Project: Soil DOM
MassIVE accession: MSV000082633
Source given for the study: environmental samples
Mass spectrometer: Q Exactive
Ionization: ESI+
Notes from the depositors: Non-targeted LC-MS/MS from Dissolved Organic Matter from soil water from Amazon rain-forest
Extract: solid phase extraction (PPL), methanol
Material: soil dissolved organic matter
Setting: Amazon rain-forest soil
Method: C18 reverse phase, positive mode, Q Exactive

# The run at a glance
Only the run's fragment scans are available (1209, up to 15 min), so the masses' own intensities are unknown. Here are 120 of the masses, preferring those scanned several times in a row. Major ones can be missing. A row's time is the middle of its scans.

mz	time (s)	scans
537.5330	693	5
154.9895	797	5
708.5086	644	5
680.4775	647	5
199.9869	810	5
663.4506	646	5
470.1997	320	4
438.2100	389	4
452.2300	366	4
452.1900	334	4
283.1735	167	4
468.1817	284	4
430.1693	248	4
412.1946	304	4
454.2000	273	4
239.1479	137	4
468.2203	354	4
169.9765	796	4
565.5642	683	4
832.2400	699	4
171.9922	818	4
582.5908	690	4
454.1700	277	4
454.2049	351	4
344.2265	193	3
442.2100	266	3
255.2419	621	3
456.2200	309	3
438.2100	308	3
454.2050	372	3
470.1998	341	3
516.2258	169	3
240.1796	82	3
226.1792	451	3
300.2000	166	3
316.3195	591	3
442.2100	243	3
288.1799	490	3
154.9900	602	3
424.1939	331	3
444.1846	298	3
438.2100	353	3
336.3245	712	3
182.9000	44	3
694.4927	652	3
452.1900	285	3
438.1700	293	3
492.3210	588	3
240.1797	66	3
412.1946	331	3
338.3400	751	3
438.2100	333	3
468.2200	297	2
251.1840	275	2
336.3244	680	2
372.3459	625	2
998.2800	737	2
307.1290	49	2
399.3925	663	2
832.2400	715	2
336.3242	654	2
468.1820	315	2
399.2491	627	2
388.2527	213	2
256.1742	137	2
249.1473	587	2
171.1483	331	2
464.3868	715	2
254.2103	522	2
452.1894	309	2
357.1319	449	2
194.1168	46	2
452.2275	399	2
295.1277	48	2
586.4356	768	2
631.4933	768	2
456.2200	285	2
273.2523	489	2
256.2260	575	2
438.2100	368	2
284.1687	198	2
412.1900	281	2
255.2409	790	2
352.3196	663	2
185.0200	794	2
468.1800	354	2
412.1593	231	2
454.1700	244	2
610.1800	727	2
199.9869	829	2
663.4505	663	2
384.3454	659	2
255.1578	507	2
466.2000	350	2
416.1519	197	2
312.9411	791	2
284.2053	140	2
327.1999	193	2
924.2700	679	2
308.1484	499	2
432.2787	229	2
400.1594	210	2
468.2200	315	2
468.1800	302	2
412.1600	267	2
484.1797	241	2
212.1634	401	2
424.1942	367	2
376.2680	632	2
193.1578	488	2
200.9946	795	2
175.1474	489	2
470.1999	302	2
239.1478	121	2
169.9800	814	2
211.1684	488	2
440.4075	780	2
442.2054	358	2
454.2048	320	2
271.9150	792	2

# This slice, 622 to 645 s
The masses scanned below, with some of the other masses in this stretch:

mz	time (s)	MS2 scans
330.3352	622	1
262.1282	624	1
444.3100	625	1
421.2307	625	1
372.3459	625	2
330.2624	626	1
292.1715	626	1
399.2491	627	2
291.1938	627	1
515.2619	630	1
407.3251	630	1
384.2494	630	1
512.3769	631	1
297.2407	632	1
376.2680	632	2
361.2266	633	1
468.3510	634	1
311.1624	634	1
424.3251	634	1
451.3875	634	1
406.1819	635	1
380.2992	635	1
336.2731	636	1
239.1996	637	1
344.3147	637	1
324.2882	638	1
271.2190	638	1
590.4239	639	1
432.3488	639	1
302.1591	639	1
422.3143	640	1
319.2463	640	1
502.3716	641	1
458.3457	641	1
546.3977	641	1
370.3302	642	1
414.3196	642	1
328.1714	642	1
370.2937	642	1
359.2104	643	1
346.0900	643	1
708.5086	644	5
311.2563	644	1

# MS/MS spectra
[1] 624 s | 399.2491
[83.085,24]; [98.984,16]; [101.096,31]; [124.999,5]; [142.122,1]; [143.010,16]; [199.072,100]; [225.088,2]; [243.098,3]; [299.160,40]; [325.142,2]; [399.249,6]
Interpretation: [M+H]+, C18H39O7P, CCCCOCCOP(=O)(OCCOCCCC)OCCOCCCC, Tri(butoxyethyl)phosphate [level 2]. Class: Organic acids and derivatives > Organic phosphoric acids and derivatives.
Annotated peaks:
  83.085 C6H11+
  98.984 H4O4P+
  101.096 C6H13O+ (piece *CCOCCCC)
  124.999 C2H6O4P+
  143.010 C2H8O5P+
  199.072 C6H16O5P+
  225.088 C8H18O5P+
  243.098 C8H20O6P+
  299.160 C12H28O6P+ (piece *OP(=O)(OCCOCCCC)OCCOCCCC)
  399.249 C18H40O7P+ precursor

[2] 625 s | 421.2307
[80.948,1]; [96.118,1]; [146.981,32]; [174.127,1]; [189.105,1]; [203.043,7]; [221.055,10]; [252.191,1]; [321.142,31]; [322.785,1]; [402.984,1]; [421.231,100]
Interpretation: Comes out with scan 1, and together they fit one molecule, C18H39O7P, as [M+H]+ there and [M+Na]+ here. That would make the ion C18H39NaO7P+.
Annotated peaks:
  146.981 C2H5NaO4P+
  203.043 C6H13NaO4P+
  221.055 C6H15NaO5P+
  321.142 C12H27NaO6P+
  421.231 C18H39NaO7P+ precursor
Structure candidates for C18H39O7P [M+Na]+, most likely first:
  0.17 Tri(butoxyethyl)phosphate, CCCCOCCOP(=O)(OCCOCCCC)OCCOCCCC
  0.83 not listed

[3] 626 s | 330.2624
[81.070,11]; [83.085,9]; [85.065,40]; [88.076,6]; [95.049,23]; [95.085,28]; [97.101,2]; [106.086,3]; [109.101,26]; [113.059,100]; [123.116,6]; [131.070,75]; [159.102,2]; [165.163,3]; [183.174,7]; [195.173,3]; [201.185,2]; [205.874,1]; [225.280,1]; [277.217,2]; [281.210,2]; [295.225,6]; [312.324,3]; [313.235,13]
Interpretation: Ion formula C18H36NO4+; adduct and structure open. (p = 1.00).
Annotated peaks:
  81.070 C6H9+
  83.085 C6H11+
  85.065 C5H9O+
  95.049 C6H7O+
  95.085 C7H11+
  109.101 C8H13+
  113.059 C6H9O2+
  123.116 C9H15+
  131.070 C6H11O3+
  183.174 C12H23O+
  295.225 C18H31O3+
  313.235 C18H33O4+

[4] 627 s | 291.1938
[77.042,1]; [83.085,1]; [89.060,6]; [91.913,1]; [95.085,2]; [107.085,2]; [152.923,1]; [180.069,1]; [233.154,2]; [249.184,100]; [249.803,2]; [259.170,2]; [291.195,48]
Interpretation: Ion formula C18H27O3+; adduct and structure open. (p = 0.98).
Annotated peaks:
  249.184 C16H25O2+
  291.195 C18H27O3+ precursor

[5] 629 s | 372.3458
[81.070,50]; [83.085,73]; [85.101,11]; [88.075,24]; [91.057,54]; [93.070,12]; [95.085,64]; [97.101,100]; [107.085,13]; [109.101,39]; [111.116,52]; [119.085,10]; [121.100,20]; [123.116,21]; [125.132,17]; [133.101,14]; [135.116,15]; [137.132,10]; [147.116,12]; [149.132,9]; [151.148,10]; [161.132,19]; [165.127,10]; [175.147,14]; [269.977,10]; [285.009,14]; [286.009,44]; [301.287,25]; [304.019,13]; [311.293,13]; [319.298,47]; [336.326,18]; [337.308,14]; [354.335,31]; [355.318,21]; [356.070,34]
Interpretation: Ion formula C22H46NO3+; adduct and structure open. (p = 0.99).
Annotated peaks:
  81.070 C6H9+
  83.085 C6H11+
  85.101 C6H13+
  93.070 C7H9+
  95.085 C7H11+
  97.101 C7H13+
  107.085 C8H11+
  109.101 C8H13+
  111.116 C8H15+
  119.085 C9H11+
  121.100 C9H13+
  123.116 C9H15+
  125.132 C9H17+
  133.101 C10H13+
  135.116 C10H15+
  137.132 C10H17+
  147.116 C11H15+
  149.132 C11H17+
  151.148 C11H19+
  161.132 C12H17+
  165.127 C11H17O+
  175.147 C13H19+
  301.287 C22H37+
  311.293 C20H39O2+
  319.298 C22H39O+
  336.326 C22H42NO+
  337.308 C22H41O2+
  354.335 C22H44NO2+
  355.318 C22H43O3+

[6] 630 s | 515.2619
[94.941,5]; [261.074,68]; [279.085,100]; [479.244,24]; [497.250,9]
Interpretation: Ion formula C29H39O8+; adduct and structure open. (p = 0.93).
Annotated peaks:
  261.074 C14H13O5+
  279.085 C14H15O6+
  497.250 C29H37O7+

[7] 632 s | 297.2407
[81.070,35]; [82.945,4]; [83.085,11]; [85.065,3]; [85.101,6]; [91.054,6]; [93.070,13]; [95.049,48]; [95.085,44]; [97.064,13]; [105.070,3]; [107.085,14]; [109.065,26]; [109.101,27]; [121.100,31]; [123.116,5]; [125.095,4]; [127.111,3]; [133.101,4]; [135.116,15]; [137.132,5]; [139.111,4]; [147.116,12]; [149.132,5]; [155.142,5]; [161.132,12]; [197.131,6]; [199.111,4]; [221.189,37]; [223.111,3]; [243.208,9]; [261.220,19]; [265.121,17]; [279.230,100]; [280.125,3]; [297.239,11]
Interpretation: Ion formula C18H33O3+; adduct and structure open. (p = 1.00).
Annotated peaks:
  81.070 C6H9+
  83.085 C6H11+
  85.101 C6H13+
  91.054 C7H7+
  93.070 C7H9+
  95.049 C6H7O+
  95.085 C7H11+
  97.064 C6H9O+
  107.085 C8H11+
  109.065 C7H9O+
  109.101 C8H13+
  121.100 C9H13+
  123.116 C9H15+
  133.101 C10H13+
  135.116 C10H15+
  137.132 C10H17+
  147.116 C11H15+
  149.132 C11H17+
  155.142 C10H19O+
  161.132 C12H17+
  221.189 C15H25O+
  261.220 C18H29O+
  279.230 C18H31O2+
  297.239 C18H33O3+ precursor

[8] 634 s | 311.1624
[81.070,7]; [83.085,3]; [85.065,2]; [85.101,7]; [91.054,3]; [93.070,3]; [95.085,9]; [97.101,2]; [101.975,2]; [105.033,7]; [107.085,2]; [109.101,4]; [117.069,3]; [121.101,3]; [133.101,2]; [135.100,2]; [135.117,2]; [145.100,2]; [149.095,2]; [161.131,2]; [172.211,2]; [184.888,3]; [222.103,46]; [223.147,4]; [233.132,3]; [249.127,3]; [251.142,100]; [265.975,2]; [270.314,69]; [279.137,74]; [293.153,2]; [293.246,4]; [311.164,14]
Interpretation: Ion formula C20H23O3+; adduct and structure open. (p = 0.99).
Annotated peaks:
  81.070 C6H9+
  85.101 C6H13+
  95.085 C7H11+
  105.033 C7H5O+
  222.103 C16H14O+•
  251.142 C18H19O+
  279.137 C19H19O2+
  311.164 C20H23O3+ precursor

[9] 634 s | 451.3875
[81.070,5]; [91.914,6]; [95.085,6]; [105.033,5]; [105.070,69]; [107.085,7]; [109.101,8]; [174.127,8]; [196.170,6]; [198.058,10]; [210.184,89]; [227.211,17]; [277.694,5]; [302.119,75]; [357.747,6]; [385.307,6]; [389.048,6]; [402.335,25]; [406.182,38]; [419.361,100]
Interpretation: Ion formula C27H51N2O3+; adduct and structure open. (p = 0.97).
Annotated peaks:
  81.070 C6H9+
  95.085 C7H11+
  105.033 C7H5O+
  105.070 C8H9+
  107.085 C8H11+
  109.101 C8H13+
  174.127 C12H16N+
  210.184 C13H24NO+
  227.211 C13H27N2O+
  402.335 C26H44NO2+
  419.361 C26H47N2O2+

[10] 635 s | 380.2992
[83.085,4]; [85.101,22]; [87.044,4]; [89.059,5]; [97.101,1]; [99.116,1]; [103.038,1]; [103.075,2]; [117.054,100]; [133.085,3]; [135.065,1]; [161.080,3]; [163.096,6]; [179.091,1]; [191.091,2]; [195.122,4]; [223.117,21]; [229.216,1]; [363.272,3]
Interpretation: Likely formula C19H38O6 ([M+NH4]+, ion C19H42NO6+). (p = 0.99).
Annotated peaks:
  85.101 C6H13+
  87.044 C4H7O2+
  89.059 C4H9O2+
  117.054 C5H9O3+
  163.096 C7H15O4+
  223.117 C9H19O6+
Structure candidates for C19H38O6 [M+NH4]+, most likely first:
  0.46 methyl 2-[2-[2-(2-decoxyethoxy)ethoxy]ethoxy]acetate, CCCCCCCCCCOCCOCCOCCOCC(=O)OC
  0.54 not listed

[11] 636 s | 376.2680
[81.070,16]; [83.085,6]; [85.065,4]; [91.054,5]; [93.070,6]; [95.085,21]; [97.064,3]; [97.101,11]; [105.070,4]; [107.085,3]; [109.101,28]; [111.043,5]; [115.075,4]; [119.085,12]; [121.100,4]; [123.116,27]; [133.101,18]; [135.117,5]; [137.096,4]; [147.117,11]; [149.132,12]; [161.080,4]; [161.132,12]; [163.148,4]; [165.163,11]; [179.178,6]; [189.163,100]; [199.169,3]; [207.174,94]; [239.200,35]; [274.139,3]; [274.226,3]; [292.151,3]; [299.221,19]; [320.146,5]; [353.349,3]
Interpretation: Likely formula C19H34O6 ([M+NH4]+, ion C19H38NO6+). (p = 0.99). Likely class: Fatty Acyls.
Annotated peaks:
  81.070 C6H9+
  83.085 C6H11+
  91.054 C7H7+
  93.070 C7H9+
  95.085 C7H11+
  97.101 C7H13+
  105.070 C8H9+
  109.101 C8H13+
  111.043 C6H7O2+
  119.085 C9H11+
  121.100 C9H13+
  123.116 C9H15+
  133.101 C10H13+
  135.117 C10H15+
  147.117 C11H15+
  149.132 C11H17+
  161.132 C12H17+
  163.148 C12H19+
  165.163 C12H21+
  179.178 C13H23+
  189.163 C14H21+
  239.200 C15H27O2+
  299.221 C17H31O4+

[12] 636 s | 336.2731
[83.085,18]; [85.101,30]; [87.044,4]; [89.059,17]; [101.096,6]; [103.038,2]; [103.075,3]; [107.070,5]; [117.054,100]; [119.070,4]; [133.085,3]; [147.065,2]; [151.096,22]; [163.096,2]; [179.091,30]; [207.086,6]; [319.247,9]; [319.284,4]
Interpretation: Likely formula C17H34O5 ([M+NH4]+, ion C17H38NO5+). (p = 0.98).
Annotated peaks:
  83.085 C6H11+
  85.101 C6H13+
  101.096 C6H13O+
  107.070 C4H11O3+
  117.054 C5H9O3+
  151.096 C6H15O4+
  179.091 C7H15O5+
  319.247 C17H35O5+
Structure candidates for C17H34O5 [M+NH4]+, most likely first:
  0.22 methyl 2-[2-(2-decoxyethoxy)ethoxy]acetate, CCCCCCCCCCOCCOCCOCC(=O)OC
  0.78 not listed

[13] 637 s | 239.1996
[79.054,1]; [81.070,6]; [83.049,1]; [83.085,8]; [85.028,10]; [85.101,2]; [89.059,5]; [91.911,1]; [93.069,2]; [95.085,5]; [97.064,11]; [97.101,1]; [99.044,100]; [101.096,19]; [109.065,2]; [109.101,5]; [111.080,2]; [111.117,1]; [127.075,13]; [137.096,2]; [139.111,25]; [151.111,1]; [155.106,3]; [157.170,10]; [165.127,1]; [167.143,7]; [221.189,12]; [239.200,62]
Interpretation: Ion formula C15H27O2+; adduct and structure open. (p = 1.00).
Annotated peaks:
  81.070 C6H9+
  83.085 C6H11+
  85.028 C4H5O2+
  95.085 C7H11+
  97.064 C6H9O+
  99.044 C5H7O2+
  101.096 C6H13O+
  109.101 C8H13+
  127.075 C7H11O2+
  139.111 C9H15O+
  167.143 C11H19O+
  221.189 C15H25O+
  239.200 C15H27O2+ precursor

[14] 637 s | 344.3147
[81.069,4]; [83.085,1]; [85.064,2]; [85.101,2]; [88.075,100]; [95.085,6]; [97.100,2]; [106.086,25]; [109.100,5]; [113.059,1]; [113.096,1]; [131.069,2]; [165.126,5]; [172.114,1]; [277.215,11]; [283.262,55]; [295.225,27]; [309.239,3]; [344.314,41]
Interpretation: Likely formula C20H41NO3 ([M+H]+, ion C20H42NO3+). (p = 0.99). Likely class: Fatty Acyls.
Annotated peaks:
  81.069 C6H9+
  88.075 C4H10NO+
  95.085 C7H11+
  106.086 C4H12NO2+
  109.100 C8H13+
  283.262 C18H35O2+
  344.314 C20H42NO3+ precursor
Structure candidates for C20H41NO3 [M+H]+, most likely first:
  0.45 N,N-bis(2-hydroxyethyl)hexadecanamide, CCCCCCCCCCCCCCCC(=O)N(CCO)CCO
  0.05 2-(2-hydroxyethylamino)ethyl hexadecanoate, CCCCCCCCCCCCCCCC(=O)OCCNCCO (in silico)
  0.50 not listed

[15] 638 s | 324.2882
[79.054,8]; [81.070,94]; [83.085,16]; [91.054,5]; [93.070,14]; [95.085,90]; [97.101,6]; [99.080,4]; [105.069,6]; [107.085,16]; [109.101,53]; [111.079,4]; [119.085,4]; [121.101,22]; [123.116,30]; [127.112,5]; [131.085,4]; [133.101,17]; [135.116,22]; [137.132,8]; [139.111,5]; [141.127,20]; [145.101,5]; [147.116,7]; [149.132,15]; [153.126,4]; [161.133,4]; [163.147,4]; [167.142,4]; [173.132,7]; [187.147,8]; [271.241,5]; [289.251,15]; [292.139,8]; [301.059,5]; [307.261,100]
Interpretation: Ion formula C20H38NO2+; adduct and structure open. (p = 1.00).
Annotated peaks:
  79.054 C6H7+
  81.070 C6H9+
  83.085 C6H11+
  91.054 C7H7+
  93.070 C7H9+
  95.085 C7H11+
  97.101 C7H13+
  105.069 C8H9+
  107.085 C8H11+
  109.101 C8H13+
  111.079 C7H11O+
  119.085 C9H11+
  121.101 C9H13+
  123.116 C9H15+
  127.112 C8H15O+
  131.085 C10H11+
  133.101 C10H13+
  135.116 C10H15+
  137.132 C10H17+
  139.111 C9H15O+
  141.127 C9H17O+
  145.101 C11H13+
  147.116 C11H15+
  149.132 C11H17+
  167.142 C11H19O+
  173.132 C13H17+
  271.241 C20H31+
  289.251 C20H33O+
  307.261 C20H35O2+

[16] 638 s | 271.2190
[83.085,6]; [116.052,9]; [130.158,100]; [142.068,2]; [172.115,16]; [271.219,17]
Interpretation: Likely formula C15H30N2S ([M+H]+, ion C15H31N2S+). (p = 1.00). Likely class: Thioureas.
Annotated peaks:
  83.085 C6H11+
  116.052 C5H10NS+
  130.158 C8H20N+
  172.115 C9H18NS+
  271.219 C15H31N2S+ precursor
Structure candidates for C15H30N2S [M+H]+, most likely first:
  0.36 1,1-dibutyl-3-cyclohexylthiourea, CCCCN(CCCC)C(=S)NC1CCCCC1
  0.15 3-cyclohexyl-1,1-bis(2-methylpropyl)thiourea, CC(C)CN(CC(C)C)C(=S)NC1CCCCC1
  0.49 not listed

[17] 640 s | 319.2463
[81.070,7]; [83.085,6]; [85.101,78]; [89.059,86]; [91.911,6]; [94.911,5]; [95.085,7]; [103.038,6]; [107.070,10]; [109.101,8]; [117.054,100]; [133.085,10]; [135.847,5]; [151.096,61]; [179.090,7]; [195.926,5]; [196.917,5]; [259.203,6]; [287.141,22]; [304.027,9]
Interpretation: Comes out with scan 12, and the two masses fit one molecule, C17H34O5, as [M+NH4]+ there and [M+H]+ here. So this ion is probably C17H35O5+.
Annotated peaks:
  81.070 C6H9+
  83.085 C6H11+
  85.101 C6H13+
  95.085 C7H11+
  103.038 C4H7O3+
  107.070 C4H11O3+
  109.101 C8H13+
  117.054 C5H9O3+
  151.096 C6H15O4+
  179.090 C7H15O5+
Structure candidates for C17H34O5 [M+H]+, most likely first:
  0.17 methyl 2-[2-(2-decoxyethoxy)ethoxy]acetate, CCCCCCCCCCOCCOCCOCC(=O)OC
  0.83 not listed

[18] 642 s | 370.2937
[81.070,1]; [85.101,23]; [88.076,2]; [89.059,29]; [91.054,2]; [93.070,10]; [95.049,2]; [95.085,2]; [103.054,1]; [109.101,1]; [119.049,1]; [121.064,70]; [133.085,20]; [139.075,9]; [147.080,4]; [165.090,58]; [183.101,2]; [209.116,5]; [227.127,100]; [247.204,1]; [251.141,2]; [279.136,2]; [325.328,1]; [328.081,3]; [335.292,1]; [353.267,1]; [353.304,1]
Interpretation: Likely formula C21H36O4 ([M+NH4]+, ion C21H40NO4+). (p = 0.99). Likely class: Phenol ethers.
Annotated peaks:
  85.101 C6H13+
  93.070 C7H9+
  121.064 C8H9O+
  139.075 C8H11O2+
  147.080 C10H11O+
  165.090 C10H13O2+
  227.127 C12H19O4+
Structure candidates for C21H36O4 [M+NH4]+, most likely first:
  0.29 CCCCCCC(C)(C)c1ccc(OCCOCCOCCO)cc1
  0.71 not listed

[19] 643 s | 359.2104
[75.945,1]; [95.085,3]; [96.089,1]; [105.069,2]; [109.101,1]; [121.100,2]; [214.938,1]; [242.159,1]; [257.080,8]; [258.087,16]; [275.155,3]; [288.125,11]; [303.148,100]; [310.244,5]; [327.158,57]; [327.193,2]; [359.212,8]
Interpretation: Likely formula C24H26N2O ([M+H]+, ion C24H27N2O+). A better scan would help confirm this. (p = 0.73).
Annotated peaks:
  288.125 C19H16N2O+•
  303.148 C20H19N2O+
  359.212 C24H27N2O+ precursor

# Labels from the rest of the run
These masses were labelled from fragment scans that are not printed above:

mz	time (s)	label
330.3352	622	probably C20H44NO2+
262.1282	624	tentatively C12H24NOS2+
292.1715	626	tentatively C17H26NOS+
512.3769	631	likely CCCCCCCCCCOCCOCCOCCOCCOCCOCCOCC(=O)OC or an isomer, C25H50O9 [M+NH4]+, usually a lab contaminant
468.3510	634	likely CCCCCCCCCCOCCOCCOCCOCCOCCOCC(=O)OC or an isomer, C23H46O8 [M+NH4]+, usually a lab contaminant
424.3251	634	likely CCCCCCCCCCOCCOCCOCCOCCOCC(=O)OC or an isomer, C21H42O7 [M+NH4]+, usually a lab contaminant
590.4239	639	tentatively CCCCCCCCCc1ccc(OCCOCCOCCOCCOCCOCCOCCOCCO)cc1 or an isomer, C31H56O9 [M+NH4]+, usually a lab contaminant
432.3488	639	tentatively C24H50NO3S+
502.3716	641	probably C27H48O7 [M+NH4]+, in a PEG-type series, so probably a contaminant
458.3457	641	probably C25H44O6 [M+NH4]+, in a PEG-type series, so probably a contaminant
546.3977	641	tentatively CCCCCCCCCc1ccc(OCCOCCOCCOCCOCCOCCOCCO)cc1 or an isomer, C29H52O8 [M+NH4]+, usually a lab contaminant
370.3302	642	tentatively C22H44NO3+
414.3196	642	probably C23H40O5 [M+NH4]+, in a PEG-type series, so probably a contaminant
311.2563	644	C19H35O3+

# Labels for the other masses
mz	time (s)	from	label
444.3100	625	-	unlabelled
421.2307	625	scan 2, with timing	probably [M+Na]+ of the molecule that gives 399.2491 (putatively Tri(butoxyethyl)phosphate), usually a lab contaminant
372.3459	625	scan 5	C22H46NO3+
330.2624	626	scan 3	C18H36NO4+
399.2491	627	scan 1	putatively Tri(butoxyethyl)phosphate, C18H39O7P [M+H]+, usually a lab contaminant
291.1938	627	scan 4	C18H27O3+
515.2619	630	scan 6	C29H39O8+
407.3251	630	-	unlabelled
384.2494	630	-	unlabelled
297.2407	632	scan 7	C18H33O3+
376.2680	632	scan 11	probably C19H34O6 [M+NH4]+
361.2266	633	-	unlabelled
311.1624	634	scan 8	C20H23O3+
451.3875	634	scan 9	C27H51N2O3+
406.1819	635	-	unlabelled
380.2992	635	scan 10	probably C19H38O6 [M+NH4]+, in a PEG-type series, so probably a contaminant
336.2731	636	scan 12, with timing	probably [M+NH4]+ of the molecule that gives 319.2463 (C17H34O5)
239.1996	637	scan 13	C15H27O2+
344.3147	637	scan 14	probably C20H41NO3 [M+H]+
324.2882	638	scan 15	C20H38NO2+
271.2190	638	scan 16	probably C15H30N2S [M+H]+
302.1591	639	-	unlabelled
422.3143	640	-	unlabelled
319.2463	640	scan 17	probably C17H34O5 [M+H]+
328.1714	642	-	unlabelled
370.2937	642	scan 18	probably C21H36O4 [M+NH4]+, in a PEG-type series, so probably a contaminant
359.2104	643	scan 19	probably C24H26N2O [M+H]+
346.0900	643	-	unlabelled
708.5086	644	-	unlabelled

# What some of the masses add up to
- At 627 s, 2 masses probably come from one molecule, putatively Tri(butoxyethyl)phosphate (C18H39O7P), usually a lab contaminant: 399.2491 [M+H]+ and 421.2307 [M+Na]+.
- At 640 s, 2 masses probably come from one molecule, C17H34O5: 319.2463 [M+H]+ and 336.2731 [M+NH4]+.